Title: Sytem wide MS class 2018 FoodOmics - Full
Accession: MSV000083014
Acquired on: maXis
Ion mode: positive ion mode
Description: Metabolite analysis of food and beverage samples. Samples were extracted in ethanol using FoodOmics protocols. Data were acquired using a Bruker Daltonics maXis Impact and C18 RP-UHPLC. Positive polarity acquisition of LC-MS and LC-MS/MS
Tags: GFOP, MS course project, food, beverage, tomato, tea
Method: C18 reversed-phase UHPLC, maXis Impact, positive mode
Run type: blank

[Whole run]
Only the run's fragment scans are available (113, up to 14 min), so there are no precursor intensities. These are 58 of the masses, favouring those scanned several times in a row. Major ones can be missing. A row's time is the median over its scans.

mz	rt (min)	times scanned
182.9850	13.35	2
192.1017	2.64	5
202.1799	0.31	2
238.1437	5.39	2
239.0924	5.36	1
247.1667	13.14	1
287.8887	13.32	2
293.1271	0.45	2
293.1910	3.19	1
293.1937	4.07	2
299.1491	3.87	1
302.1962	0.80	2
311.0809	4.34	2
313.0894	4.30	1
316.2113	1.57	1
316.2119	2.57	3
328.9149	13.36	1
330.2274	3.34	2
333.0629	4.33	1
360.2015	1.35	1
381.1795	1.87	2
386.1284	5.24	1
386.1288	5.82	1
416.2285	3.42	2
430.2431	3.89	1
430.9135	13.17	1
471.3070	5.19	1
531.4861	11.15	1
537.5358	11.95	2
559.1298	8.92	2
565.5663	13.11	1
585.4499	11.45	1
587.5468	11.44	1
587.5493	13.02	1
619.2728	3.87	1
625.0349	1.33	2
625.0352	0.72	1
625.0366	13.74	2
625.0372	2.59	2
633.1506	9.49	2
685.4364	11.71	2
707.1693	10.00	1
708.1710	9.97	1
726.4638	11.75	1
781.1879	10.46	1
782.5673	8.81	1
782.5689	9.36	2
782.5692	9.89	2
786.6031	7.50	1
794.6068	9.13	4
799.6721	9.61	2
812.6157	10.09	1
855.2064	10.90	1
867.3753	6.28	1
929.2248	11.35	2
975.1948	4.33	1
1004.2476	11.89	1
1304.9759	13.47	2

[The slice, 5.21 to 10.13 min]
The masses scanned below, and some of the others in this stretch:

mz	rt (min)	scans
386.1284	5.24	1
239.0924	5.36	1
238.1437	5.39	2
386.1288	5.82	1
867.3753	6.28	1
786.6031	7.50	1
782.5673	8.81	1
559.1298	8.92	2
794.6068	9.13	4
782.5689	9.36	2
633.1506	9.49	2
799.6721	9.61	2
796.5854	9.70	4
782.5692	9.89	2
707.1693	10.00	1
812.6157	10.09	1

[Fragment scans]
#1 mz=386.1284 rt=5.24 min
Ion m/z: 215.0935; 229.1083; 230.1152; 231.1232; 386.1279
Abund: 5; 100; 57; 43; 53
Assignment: Ion C18H20N5O3S+, likely [M+H]+ of C18H19N5O3S; structure open. Class: Benzene and substituted derivatives.
Peak assignments:
- 215.0935 C11H11N4O+
- 229.1083 C12H13N4O+
- 230.1152 C12H14N4O+•
- 231.1232 C12H15N4O+
- 386.1279 precursor
Candidates for C18H19N5O3S [M+H]+, with the chance of each:
- Nc1ccc(S(=O)(=O)Nc2nc3ccccc3nc2N2CCOCC2)cc1, p=0.11
- not listed, p=0.89

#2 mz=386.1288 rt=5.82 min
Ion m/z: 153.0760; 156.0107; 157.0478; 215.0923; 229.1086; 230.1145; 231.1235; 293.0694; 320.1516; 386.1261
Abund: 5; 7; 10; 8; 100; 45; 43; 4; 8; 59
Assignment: Ion C18H20N5O3S+, likely [M+H]+ of C18H19N5O3S; structure open.
Peak assignments:
- 153.0760 C6H9N4O+
- 156.0107 C6H6NO2S+
- 157.0478 C5H7N3O3+•
- 215.0923 C11H11N4O+
- 229.1086 C12H13N4O+
- 231.1235 C12H15N4O+
- 293.0694 C12H13N4O3S+ (C6H7N lost)
- 320.1516 C18H18N5O+ (H2O2S lost)
- 386.1261 precursor
Candidates for C18H19N5O3S [M+H]+, with the chance of each:
- Nc1ccc(S(=O)(=O)Nc2nc3ccccc3nc2N2CCOCC2)cc1, p=0.11
- not listed, p=0.89

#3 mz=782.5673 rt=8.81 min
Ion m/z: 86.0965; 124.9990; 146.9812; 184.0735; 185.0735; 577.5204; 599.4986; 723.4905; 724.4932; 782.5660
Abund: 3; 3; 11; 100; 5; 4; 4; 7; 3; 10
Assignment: Composition C42H82NNaO8P+; not identified further.
Peak assignments:
- 146.9812 C2H5NaO4P+
- 723.4905 C39H73NaO8P+ (C3H9N lost)
- 782.5660 precursor

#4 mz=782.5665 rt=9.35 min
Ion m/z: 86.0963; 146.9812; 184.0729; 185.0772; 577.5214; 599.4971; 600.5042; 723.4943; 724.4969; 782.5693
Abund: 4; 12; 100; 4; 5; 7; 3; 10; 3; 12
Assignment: Composition C42H82NNaO8P+; not identified further. Class: Glycerophospholipids.
Peak assignments:
- 146.9812 C2H5NaO4P+
- 723.4943 C39H73NaO8P+ (C3H9N lost)
- 782.5693 precursor

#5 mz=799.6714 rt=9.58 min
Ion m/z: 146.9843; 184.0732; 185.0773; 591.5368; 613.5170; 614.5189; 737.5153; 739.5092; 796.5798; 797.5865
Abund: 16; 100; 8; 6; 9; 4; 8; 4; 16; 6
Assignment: [M+H]+ of SM 41:2;O2, C46H91N2O6P.
Peak assignments:
- 146.9843 C4H4O4P+
- 184.0732 C5H15NO4P+

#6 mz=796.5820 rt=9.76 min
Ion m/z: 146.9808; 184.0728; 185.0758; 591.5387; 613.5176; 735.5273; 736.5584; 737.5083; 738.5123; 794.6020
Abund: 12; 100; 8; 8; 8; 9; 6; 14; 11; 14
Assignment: Best ion formula, uncertain: C45H83NO8P+.
Peak assignments:
- 184.0728 C5H15NO4P+
- 613.5176 C40H69O4+
- 735.5273 C43H76O7P+ (C2H7NO lost)
- 737.5083 C42H74O8P+ (C3H9N lost)

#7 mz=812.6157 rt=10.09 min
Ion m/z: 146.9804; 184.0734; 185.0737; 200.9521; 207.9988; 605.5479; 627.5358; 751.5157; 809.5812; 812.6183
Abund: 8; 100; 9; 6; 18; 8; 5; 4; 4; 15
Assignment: Ion C46H87NO8P+, likely [M+H]+ of C46H86NO8P; structure open. Class: Glycerophospholipids.
Peak assignments:
- 184.0734 C5H15NO4P+
- 605.5479 C39H73O4+
- 627.5358 C41H71O4+
- 812.6183 precursor

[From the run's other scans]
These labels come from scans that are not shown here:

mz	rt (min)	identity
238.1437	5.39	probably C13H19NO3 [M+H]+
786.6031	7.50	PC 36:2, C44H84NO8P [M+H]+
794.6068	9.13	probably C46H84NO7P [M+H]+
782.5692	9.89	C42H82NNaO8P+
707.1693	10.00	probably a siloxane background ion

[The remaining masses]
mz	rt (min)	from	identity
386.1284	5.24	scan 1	probably C18H19N5O3S [M+H]+
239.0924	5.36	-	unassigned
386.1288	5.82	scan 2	probably C18H19N5O3S [M+H]+
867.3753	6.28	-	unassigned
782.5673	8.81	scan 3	C42H82NNaO8P+
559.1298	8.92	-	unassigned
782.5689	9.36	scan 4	C42H82NNaO8P+
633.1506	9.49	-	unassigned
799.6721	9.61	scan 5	SM 41:2;O2, C46H91N2O6P [M+H]+
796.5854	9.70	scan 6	tentatively C45H83NO8P+
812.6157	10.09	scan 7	probably C46H86NO8P [M+H]+